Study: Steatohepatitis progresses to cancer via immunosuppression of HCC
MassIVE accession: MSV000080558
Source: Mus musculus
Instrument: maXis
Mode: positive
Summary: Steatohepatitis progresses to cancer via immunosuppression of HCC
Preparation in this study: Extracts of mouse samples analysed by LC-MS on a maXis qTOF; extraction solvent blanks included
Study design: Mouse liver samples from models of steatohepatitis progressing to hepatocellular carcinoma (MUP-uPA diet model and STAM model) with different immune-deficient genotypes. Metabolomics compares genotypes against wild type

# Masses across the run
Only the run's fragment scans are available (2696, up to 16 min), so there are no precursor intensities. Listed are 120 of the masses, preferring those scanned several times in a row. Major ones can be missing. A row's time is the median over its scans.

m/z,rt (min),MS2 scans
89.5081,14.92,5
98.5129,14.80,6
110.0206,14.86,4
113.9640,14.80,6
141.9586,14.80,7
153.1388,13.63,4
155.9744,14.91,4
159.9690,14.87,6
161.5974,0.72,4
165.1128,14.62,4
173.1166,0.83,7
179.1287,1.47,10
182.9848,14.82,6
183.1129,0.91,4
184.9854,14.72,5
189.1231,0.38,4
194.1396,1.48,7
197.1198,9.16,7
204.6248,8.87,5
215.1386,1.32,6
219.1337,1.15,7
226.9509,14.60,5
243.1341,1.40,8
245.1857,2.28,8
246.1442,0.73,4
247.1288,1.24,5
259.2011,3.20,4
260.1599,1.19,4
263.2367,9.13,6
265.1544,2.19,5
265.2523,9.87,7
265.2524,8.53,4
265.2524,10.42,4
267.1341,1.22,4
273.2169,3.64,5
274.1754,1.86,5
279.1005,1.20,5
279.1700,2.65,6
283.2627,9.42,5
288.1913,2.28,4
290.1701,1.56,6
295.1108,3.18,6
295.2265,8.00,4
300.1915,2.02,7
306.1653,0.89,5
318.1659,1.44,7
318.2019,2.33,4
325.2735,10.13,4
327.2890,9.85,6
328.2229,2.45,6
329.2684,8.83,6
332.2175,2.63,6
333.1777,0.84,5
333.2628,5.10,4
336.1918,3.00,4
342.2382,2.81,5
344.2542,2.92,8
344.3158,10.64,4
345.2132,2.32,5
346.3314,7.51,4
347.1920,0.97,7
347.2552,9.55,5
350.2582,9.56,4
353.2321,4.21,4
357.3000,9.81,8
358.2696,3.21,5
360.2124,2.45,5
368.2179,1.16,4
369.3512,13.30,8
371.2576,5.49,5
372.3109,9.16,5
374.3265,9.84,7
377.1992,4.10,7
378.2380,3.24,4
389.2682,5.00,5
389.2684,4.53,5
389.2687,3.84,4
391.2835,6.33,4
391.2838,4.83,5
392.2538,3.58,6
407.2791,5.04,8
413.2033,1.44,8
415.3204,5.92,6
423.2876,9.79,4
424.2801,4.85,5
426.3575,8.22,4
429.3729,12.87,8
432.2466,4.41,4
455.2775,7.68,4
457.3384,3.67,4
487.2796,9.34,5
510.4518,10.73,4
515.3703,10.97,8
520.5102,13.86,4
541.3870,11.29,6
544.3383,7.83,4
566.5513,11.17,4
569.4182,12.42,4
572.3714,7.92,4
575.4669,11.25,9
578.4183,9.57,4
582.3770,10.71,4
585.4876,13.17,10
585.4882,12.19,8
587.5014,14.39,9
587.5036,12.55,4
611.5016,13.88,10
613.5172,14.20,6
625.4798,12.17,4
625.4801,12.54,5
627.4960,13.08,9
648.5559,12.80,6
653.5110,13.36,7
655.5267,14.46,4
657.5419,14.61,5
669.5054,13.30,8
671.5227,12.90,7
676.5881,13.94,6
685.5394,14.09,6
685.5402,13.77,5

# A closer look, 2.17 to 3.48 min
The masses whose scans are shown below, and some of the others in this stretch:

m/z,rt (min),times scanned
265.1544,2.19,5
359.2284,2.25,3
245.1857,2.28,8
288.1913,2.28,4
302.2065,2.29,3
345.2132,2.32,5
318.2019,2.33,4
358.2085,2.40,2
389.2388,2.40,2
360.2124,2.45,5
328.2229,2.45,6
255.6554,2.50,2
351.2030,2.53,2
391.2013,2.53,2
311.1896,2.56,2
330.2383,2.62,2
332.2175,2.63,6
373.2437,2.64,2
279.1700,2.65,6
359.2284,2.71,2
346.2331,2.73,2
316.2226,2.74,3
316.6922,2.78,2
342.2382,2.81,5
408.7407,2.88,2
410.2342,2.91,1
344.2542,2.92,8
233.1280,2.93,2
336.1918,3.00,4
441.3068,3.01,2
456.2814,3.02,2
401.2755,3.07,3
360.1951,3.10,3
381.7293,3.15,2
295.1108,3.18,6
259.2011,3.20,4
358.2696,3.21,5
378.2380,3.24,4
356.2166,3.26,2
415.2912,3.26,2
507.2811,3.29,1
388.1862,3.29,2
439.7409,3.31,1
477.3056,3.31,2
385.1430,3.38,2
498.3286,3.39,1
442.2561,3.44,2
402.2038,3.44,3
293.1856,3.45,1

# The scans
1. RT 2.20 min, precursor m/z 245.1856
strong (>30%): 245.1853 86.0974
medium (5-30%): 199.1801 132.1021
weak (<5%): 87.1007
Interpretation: Neutral formula C12H24N2O3 ([M+H]+); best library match Leucylleucine, SMILES CC(C)CC(N)C(=O)NC(CC(C)C)C(=O)O. Could also be H-Leu-Ile-OH (CCC(C)C(NC(=O)C(N)CC(C)C)C(=O)O).
Assigned peaks:
  m/z 86.0974 C5H12N+
  m/z 132.1021 C6H14NO2+
  m/z 199.1801 C11H23N2O+ loss of CH2O2
  m/z 245.1853 precursor

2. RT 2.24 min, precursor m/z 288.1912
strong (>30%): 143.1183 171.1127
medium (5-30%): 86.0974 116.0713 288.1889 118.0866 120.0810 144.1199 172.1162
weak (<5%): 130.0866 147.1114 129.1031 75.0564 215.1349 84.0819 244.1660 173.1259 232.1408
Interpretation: Likely formula C13H25N3O4 ([M+H]+, ion C13H26N3O4+).
Chance of each structure for C13H25N3O4 [M+H]+:
  Gly-Ile-Val, CCC(C)C(NC(=O)CN)C(=O)NC(C(=O)O)C(C)C, p=0.17
  Gly-Leu-Val, CC(C)CC(NC(=O)CN)C(=O)NC(C(=O)O)C(C)C, p=0.09
  Gly-Val-Ile, CCC(C)C(NC(=O)C(NC(=O)CN)C(C)C)C(=O)O, p=0.03
  something else, p=0.71
Assigned peaks:
  m/z 86.0974 C5H12N+
  m/z 116.0713 C5H10NO2+
  m/z 118.0866 C5H12NO2+
  m/z 120.0810 C8H10N+
  m/z 129.1031 C6H13N2O+
  m/z 130.0866 C6H12NO2+
  m/z 143.1183 C7H15N2O+
  m/z 171.1127 C8H15N2O2+
  m/z 288.1889 precursor

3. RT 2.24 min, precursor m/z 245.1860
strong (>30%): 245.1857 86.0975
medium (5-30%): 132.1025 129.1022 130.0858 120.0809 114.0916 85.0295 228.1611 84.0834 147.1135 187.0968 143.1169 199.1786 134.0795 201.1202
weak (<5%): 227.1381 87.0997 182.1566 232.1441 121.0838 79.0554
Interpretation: Composition C12H25N2O3+; not identified further. Possibly formed in the source.
Assigned peaks:
  m/z 86.0975 C5H12N+
  m/z 114.0916 C6H12NO+
  m/z 120.0809 C8H10N+
  m/z 129.1022 C6H13N2O+
  m/z 130.0858 C6H12NO2+
  m/z 132.1025 C6H14NO2+
  m/z 147.1135 C6H15N2O2+ loss of C6H10O
  m/z 245.1857 precursor

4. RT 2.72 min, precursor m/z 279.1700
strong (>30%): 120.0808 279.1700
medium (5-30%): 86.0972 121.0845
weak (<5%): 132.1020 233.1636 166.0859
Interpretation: H-Phe-Leu-OH, C15H22N2O3, [M+H]+, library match (level 2). SMILES CC(C)CC(NC(=O)C(N)Cc1ccccc1)C(=O)O The spectrum does not separate it from Phenylalanylisoleucine (CCC(C)C(NC(=O)C(N)Cc1ccccc1)C(=O)O).
Assigned peaks:
  m/z 86.0972 C5H12N+
  m/z 120.0808 C8H10N+
  m/z 132.1020 C6H14NO2+
  m/z 279.1700 precursor

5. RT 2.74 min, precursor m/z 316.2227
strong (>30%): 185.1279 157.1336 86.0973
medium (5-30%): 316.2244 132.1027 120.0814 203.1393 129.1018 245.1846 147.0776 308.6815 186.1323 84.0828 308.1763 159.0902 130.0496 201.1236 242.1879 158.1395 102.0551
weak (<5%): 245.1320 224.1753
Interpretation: Likely formula C15H29N3O4 ([M+H]+, ion C15H30N3O4+).
Chance of each structure for C15H29N3O4 [M+H]+:
  Ala-Leu-Leu, CC(C)CC(NC(=O)C(CC(C)C)NC(=O)C(C)N)C(=O)O, p=0.06
  Ala-Ile-Ile, CCC(C)C(NC(=O)C(NC(=O)C(C)N)C(C)CC)C(=O)O, p=0.04
  Ala-Leu-Ile, CCC(C)C(NC(=O)C(CC(C)C)NC(=O)C(C)N)C(=O)O, p=0.03
  Ala-Ile-Leu, CCC(C)C(NC(=O)C(C)N)C(=O)NC(CC(C)C)C(=O)O, p=0.03
  something else, p=0.84
Assigned peaks:
  m/z 86.0973 C5H12N+
  m/z 102.0551 C4H8NO2+
  m/z 120.0814 C8H10N+
  m/z 129.1018 C6H13N2O+
  m/z 130.0496 C5H8NO3+
  m/z 132.1027 C6H14NO2+
  m/z 157.1336 C8H17N2O+
  m/z 185.1279 C9H17N2O2+
  m/z 201.1236 C9H17N2O3+
  m/z 203.1393 C9H19N2O3+
  m/z 316.2244 precursor

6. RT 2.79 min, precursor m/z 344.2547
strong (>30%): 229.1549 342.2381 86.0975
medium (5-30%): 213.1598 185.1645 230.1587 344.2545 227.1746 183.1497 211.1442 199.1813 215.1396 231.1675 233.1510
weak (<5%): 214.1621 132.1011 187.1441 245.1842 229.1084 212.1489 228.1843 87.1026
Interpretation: Likely formula C17H33N3O4 ([M+H]+, ion C17H34N3O4+).
Assigned peaks:
  m/z 132.1011 C6H14NO2+
  m/z 183.1497 C10H19N2O+
  m/z 185.1645 C10H21N2O+
  m/z 187.1441 C9H19N2O2+
  m/z 199.1813 C11H23N2O+
  m/z 211.1442 C11H19N2O2+
  m/z 213.1598 C11H21N2O2+
  m/z 215.1396 C10H19N2O3+
  m/z 227.1746 C12H23N2O2+
  m/z 229.1549 C11H21N2O3+
  m/z 344.2545 precursor

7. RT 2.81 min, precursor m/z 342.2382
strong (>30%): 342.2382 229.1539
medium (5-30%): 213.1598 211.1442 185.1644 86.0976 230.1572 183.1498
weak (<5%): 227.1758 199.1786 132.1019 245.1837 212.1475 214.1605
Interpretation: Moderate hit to diprotin A, CCC(C)C(N)C(=O)N1CCCC1C(=O)NC(C(=O)O)C(C)CC; C17H31N3O4 as [M+H]+. The formula is firmer than the structure.
Assigned peaks:
  m/z 132.1019 C6H14NO2+
  m/z 183.1498 C10H19N2O+
  m/z 211.1442 C11H19N2O2+
  m/z 229.1539 C11H21N2O3+
  m/z 342.2382 precursor

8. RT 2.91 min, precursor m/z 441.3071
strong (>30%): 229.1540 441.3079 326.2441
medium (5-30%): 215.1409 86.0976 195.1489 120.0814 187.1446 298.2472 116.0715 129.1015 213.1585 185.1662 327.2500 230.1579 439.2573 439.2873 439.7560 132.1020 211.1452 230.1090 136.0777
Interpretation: Likely formula C22H40N4O5 ([M+H]+, ion C22H41N4O5+).
Assigned peaks:
  m/z 116.0715 C5H10NO2+
  m/z 120.0814 C8H10N+
  m/z 129.1015 C6H13N2O+
  m/z 132.1020 C6H14NO2+
  m/z 187.1446 C9H19N2O2+
  m/z 195.1489 C11H19N2O+
  m/z 211.1452 C11H19N2O2+
  m/z 229.1540 C11H21N2O3+
  m/z 326.2441 C17H32N3O3+
  m/z 441.3079 precursor

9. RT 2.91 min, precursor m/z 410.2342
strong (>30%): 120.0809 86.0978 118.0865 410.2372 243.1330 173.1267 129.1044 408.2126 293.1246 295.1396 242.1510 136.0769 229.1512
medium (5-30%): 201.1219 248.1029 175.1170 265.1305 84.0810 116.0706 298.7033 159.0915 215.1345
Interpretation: Low-mass fragments fit 159.0915 C10H11N2+, 120.0809 C8H10N+, 118.0865 C5H12NO2+, 116.0706 C5H10NO2+, 84.0810 C5H10N+.

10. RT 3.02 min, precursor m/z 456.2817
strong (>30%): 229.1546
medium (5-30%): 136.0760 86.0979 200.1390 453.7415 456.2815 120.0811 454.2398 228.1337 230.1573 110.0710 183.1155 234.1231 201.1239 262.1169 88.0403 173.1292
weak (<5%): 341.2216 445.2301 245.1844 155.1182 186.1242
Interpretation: Likely formula C21H37N5O6 ([M+H]+, ion C21H38N5O6+).
Assigned peaks:
  m/z 88.0403 C3H6NO2+
  m/z 110.0710 C5H8N3+
  m/z 120.0811 C8H10N+
  m/z 136.0760 C8H10NO+
  m/z 155.1182 C8H15N2O+
  m/z 173.1292 C8H17N2O2+
  m/z 186.1242 C8H16N3O2+
  m/z 200.1390 C9H18N3O2+
  m/z 201.1239 C9H17N2O3+
  m/z 228.1337 C10H18N3O3+
  m/z 229.1546 C11H21N2O3+
  m/z 234.1231 C12H16N3O2+
  m/z 456.2815 precursor

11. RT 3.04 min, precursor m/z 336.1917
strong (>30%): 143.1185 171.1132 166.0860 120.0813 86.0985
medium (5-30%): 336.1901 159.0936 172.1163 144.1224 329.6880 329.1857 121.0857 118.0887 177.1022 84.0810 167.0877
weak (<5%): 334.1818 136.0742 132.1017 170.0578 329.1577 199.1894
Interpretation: Likely formula C17H25N3O4 ([M+H]+, ion C17H26N3O4+).
Chance of each structure for C17H25N3O4 [M+H]+:
  Gly-Leu-Phe, CC(C)CC(NC(=O)CN)C(=O)NC(Cc1ccccc1)C(=O)O, p=0.20
  Leu-Gly-Phe, CC(C)CC(N)C(=O)NCC(=O)NC(Cc1ccccc1)C(=O)O, p=0.05
  Val-Ala-Phe, CC(NC(=O)C(N)C(C)C)C(=O)NC(Cc1ccccc1)C(=O)O, p=0.04
  something else, p=0.71
Assigned peaks:
  m/z 84.0810 C5H10N+
  m/z 120.0813 C8H10N+
  m/z 143.1185 C7H15N2O+
  m/z 166.0860 C9H12NO2+
  m/z 171.1132 C8H15N2O2+
  m/z 177.1022 C10H13N2O+
  m/z 336.1901 precursor

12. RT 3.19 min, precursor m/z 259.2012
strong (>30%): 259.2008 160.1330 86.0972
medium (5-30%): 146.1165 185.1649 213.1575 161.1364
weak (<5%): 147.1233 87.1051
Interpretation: Likely formula C13H26N2O3 ([M+H]+, ion C13H27N2O3+).
Assigned peaks:
  m/z 86.0972 C5H12N+
  m/z 160.1330 C8H18NO2+ loss of C5H9NO
  m/z 185.1649 C10H21N2O+ loss of C3H6O2
  m/z 259.2008 precursor

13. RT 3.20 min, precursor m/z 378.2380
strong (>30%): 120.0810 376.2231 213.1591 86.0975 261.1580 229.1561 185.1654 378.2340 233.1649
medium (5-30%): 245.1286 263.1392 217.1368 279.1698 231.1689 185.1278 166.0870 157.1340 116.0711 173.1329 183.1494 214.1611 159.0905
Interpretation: Likely formula C20H31N3O4 ([M+H]+, ion C20H32N3O4+).
Assigned peaks:
  m/z 86.0975 C5H12N+
  m/z 116.0711 C5H10NO2+
  m/z 120.0810 C8H10N+
  m/z 157.1340 C8H17N2O+
  m/z 166.0870 C9H12NO2+
  m/z 173.1329 C13H17+
  m/z 183.1494 C10H19N2O+
  m/z 185.1278 C9H17N2O2+
  m/z 185.1654 C10H21N2O+
  m/z 213.1591 C11H21N2O2+
  m/z 233.1649 C14H21N2O+
  m/z 245.1286 C14H17N2O2+
  m/z 263.1392 C14H19N2O3+
  m/z 279.1698 C15H23N2O3+ loss of C5H9NO

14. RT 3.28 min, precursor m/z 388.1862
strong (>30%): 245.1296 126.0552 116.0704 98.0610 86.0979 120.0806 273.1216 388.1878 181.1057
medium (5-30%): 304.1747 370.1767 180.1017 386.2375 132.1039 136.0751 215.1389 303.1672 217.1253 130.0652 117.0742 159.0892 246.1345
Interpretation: Likely formula C20H25N3O5 ([M+H]+, ion C20H26N3O5+).
Chance of each structure for C20H25N3O5 [M+H]+:
  O=CN1CCCC1C(=O)NC(Cc1ccccc1)C(=O)N1CCCC1C(=O)O (in silico), p=0.20
  something else, p=0.80
Assigned peaks:
  m/z 98.0610 C5H8NO+
  m/z 116.0704 C5H10NO2+
  m/z 120.0806 C8H10N+
  m/z 126.0552 C6H8NO2+
  m/z 130.0652 C9H8N+
  m/z 136.0751 C8H10NO+
  m/z 180.1017 C10H14NO2+
  m/z 215.1389 C10H19N2O3+
  m/z 245.1296 C14H17N2O2+
  m/z 370.1767 C20H24N3O4+ loss of H2O
  m/z 388.1878 precursor

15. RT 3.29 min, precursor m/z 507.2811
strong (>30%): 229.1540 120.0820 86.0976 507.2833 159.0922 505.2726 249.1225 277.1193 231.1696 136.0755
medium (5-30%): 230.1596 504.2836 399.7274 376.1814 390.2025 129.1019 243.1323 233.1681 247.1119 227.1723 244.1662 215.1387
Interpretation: Best ion formula, uncertain: C25H39N4O7+.
Assigned peaks:
  m/z 129.1019 C6H13N2O+
  m/z 136.0755 C8H10NO+
  m/z 159.0922 C10H11N2+
  m/z 215.1387 C10H19N2O3+
  m/z 229.1540 C11H21N2O3+
  m/z 231.1696 C11H23N2O3+
  m/z 244.1662 C11H22N3O3+
  m/z 247.1119 C18H15O+
  m/z 249.1225 C13H17N2O3+
  m/z 277.1193 C14H17N2O4+
  m/z 390.2025 C20H28N3O5+
  m/z 507.2833 precursor

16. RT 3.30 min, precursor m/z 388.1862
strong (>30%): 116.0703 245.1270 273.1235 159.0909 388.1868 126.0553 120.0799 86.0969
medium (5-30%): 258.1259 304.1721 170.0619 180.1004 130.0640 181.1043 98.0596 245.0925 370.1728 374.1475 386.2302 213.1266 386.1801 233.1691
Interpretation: Likely formula C20H25N3O5 ([M+H]+, ion C20H26N3O5+). Likely class: Carboxylic acids and derivatives. This scan alone may not settle the call.
Chance of each structure for C20H25N3O5 [M+H]+:
  O=CN1CCCC1C(=O)NC(Cc1ccccc1)C(=O)N1CCCC1C(=O)O (in silico), p=0.18
  something else, p=0.82
Assigned peaks:
  m/z 86.0969 C5H12N+
  m/z 98.0596 C5H8NO+
  m/z 116.0703 C5H10NO2+
  m/z 120.0799 C8H10N+
  m/z 126.0553 C6H8NO2+
  m/z 159.0909 C10H11N2+
  m/z 245.0925 C13H13N2O3+
  m/z 258.1259 C16H18O3+•
  m/z 273.1235 C15H17N2O3+
  m/z 388.1868 precursor

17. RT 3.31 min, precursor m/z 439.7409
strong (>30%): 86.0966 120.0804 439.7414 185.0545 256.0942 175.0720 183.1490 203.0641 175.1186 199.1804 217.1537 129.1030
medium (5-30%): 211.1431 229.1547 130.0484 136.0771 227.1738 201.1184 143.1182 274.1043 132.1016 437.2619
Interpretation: Low-mass fragments fit 143.1182 C7H15N2O+, 129.1030 C6H13N2O+, 120.0804 C8H10N+, 86.0966 C5H12N+.

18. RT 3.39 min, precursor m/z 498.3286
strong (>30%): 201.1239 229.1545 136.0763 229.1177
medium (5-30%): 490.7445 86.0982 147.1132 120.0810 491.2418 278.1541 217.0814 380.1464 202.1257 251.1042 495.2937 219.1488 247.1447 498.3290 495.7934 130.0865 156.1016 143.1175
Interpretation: Best ion formula, uncertain: C24H44N5O6+.
Assigned peaks:
  m/z 120.0810 C8H10N+
  m/z 130.0865 C6H12NO2+
  m/z 136.0763 C8H10NO+
  m/z 143.1175 C7H15N2O+
  m/z 147.1132 C6H15N2O2+
  m/z 156.1016 C8H14NO2+
  m/z 201.1239 C9H17N2O3+
  m/z 217.0814 C8H13N2O5+
  m/z 219.1488 C13H19N2O+
  m/z 229.1177 C10H17N2O4+
  m/z 229.1545 C11H21N2O3+
  m/z 247.1447 C14H19N2O2+
  m/z 498.3290 precursor

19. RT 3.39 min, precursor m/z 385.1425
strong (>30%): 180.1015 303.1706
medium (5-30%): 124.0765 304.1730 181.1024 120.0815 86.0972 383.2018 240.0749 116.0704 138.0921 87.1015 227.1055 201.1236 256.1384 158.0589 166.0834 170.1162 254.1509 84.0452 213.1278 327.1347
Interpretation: Best ion formula, uncertain: C17H25N2O6S+. This scan alone may not settle the call.
Assigned peaks:
  m/z 84.0452 C4H6NO+
  m/z 86.0972 C5H12N+
  m/z 116.0704 C5H10NO2+
  m/z 120.0815 C8H10N+
  m/z 124.0765 C7H10NO+
  m/z 138.0921 C8H12NO+
  m/z 180.1015 C10H14NO2+
  m/z 201.1236 C9H17N2O3+
  m/z 213.1278 C15H17O+
  m/z 227.1055 C7H19N2O4S+
  m/z 303.1706 C17H23N2O3+ loss of H2O3S

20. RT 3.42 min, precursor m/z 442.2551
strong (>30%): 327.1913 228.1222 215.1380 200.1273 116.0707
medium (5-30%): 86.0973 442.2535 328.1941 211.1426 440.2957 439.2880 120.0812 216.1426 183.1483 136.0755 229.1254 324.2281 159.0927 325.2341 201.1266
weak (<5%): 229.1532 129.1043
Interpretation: [M+H]+ of C21H35N3O7; a weak lead is COC(=O)CCC(=O)NC(CC(C)C)C(=O)NC(C(=O)N1CCCC1C(=O)O)C(C)C or something close to it.

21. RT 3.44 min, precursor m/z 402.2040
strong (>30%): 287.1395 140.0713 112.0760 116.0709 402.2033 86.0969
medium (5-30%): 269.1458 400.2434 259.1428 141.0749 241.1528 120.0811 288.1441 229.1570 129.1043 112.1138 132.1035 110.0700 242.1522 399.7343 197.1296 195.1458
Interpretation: Likely formula C21H27N3O5 ([M+H]+, ion C21H28N3O5+). Likely class: Polypeptides.
Chance of each structure for C21H27N3O5 [M+H]+:
  CC(=O)N1CCCC1C(=O)NC(Cc1ccccc1)C(=O)N1CCCC1C(=O)O (in silico), p=0.23
  something else, p=0.77
Assigned peaks:
  m/z 86.0969 C5H12N+
  m/z 112.0760 C6H10NO+
  m/z 116.0709 C5H10NO2+
  m/z 120.0811 C8H10N+
  m/z 140.0713 C7H10NO2+
  m/z 197.1296 C10H17N2O2+
  m/z 229.1570 C14H19N3+•
  m/z 287.1395 C16H19N2O3+
  m/z 402.2033 precursor

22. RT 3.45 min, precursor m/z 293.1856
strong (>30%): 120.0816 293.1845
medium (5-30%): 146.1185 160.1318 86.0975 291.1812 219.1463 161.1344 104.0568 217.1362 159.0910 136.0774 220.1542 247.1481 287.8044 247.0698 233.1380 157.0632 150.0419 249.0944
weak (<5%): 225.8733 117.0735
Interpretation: Likely formula C16H24N2O3 ([M+H]+, ion C16H25N2O3+).
Chance of each structure for C16H24N2O3 [M+H]+:
  COC(=O)C(CC(C)C)NC(=O)C(N)Cc1ccccc1, p=0.30
  CCC(C)C(NC(=O)C(N)Cc1ccccc1)C(=O)OC (in silico), p=0.10
  COC(=O)C(Cc1ccccc1)NC(=O)C(N)CC(C)C, p=0.05
  something else, p=0.55
Assigned peaks:
  m/z 120.0816 C8H10N+
  m/z 146.1185 C7H16NO2+
  m/z 159.0910 C10H11N2+
  m/z 293.1845 precursor

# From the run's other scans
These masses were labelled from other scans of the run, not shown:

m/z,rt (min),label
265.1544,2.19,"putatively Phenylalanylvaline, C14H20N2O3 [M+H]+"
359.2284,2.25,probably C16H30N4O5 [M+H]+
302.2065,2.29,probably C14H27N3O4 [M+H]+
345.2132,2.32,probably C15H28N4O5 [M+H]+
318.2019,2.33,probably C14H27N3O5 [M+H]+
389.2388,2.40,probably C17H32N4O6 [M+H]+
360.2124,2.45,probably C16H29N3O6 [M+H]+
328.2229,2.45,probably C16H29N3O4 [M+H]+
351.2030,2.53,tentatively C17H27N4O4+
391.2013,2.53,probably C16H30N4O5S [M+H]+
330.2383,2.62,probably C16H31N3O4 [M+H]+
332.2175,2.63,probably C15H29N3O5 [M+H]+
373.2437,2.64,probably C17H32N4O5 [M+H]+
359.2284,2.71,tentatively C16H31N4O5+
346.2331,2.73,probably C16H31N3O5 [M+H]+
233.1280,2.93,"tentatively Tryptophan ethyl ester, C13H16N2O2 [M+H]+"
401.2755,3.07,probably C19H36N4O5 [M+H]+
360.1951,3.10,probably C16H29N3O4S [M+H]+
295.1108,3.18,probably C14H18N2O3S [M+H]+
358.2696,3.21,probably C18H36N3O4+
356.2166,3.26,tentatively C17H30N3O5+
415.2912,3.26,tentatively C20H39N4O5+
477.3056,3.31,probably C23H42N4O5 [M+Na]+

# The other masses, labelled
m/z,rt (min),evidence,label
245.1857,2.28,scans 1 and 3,"putatively Leucylleucine or an isomer, C12H24N2O3 [M+H]+"
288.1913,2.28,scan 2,probably C13H25N3O4 [M+H]+
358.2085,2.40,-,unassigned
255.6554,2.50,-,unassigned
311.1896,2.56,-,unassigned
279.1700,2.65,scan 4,"putatively H-Phe-Leu-OH or an isomer, C15H22N2O3 [M+H]+"
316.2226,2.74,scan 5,probably C15H29N3O4 [M+H]+
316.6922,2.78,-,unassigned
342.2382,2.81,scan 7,"tentatively diprotin A or an isomer, C17H31N3O4 [M+H]+"
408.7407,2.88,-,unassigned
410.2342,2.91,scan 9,unassigned
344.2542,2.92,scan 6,probably C17H33N3O4 [M+H]+
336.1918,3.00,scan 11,probably C17H25N3O4 [M+H]+
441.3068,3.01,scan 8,probably C22H40N4O5 [M+H]+
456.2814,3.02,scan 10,probably C21H37N5O6 [M+H]+
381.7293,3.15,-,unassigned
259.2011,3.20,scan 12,probably C13H26N2O3 [M+H]+
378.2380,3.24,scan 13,probably C20H31N3O4 [M+H]+
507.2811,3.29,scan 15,tentatively C25H39N4O7+
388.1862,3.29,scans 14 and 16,probably C20H25N3O5 [M+H]+
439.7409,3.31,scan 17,unassigned
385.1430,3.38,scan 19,tentatively C17H25N2O6S+
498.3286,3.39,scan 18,tentatively C24H44N5O6+
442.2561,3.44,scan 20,"tentatively COC(=O)CCC(=O)NC(CC(C)C)C(=O)NC(C(=O)N1CCCC1C(=O)O)C(C)C or an isomer, C21H35N3O7 [M+H]+"
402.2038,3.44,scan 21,probably C21H27N3O5 [M+H]+
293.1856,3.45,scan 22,probably C16H24N2O3 [M+H]+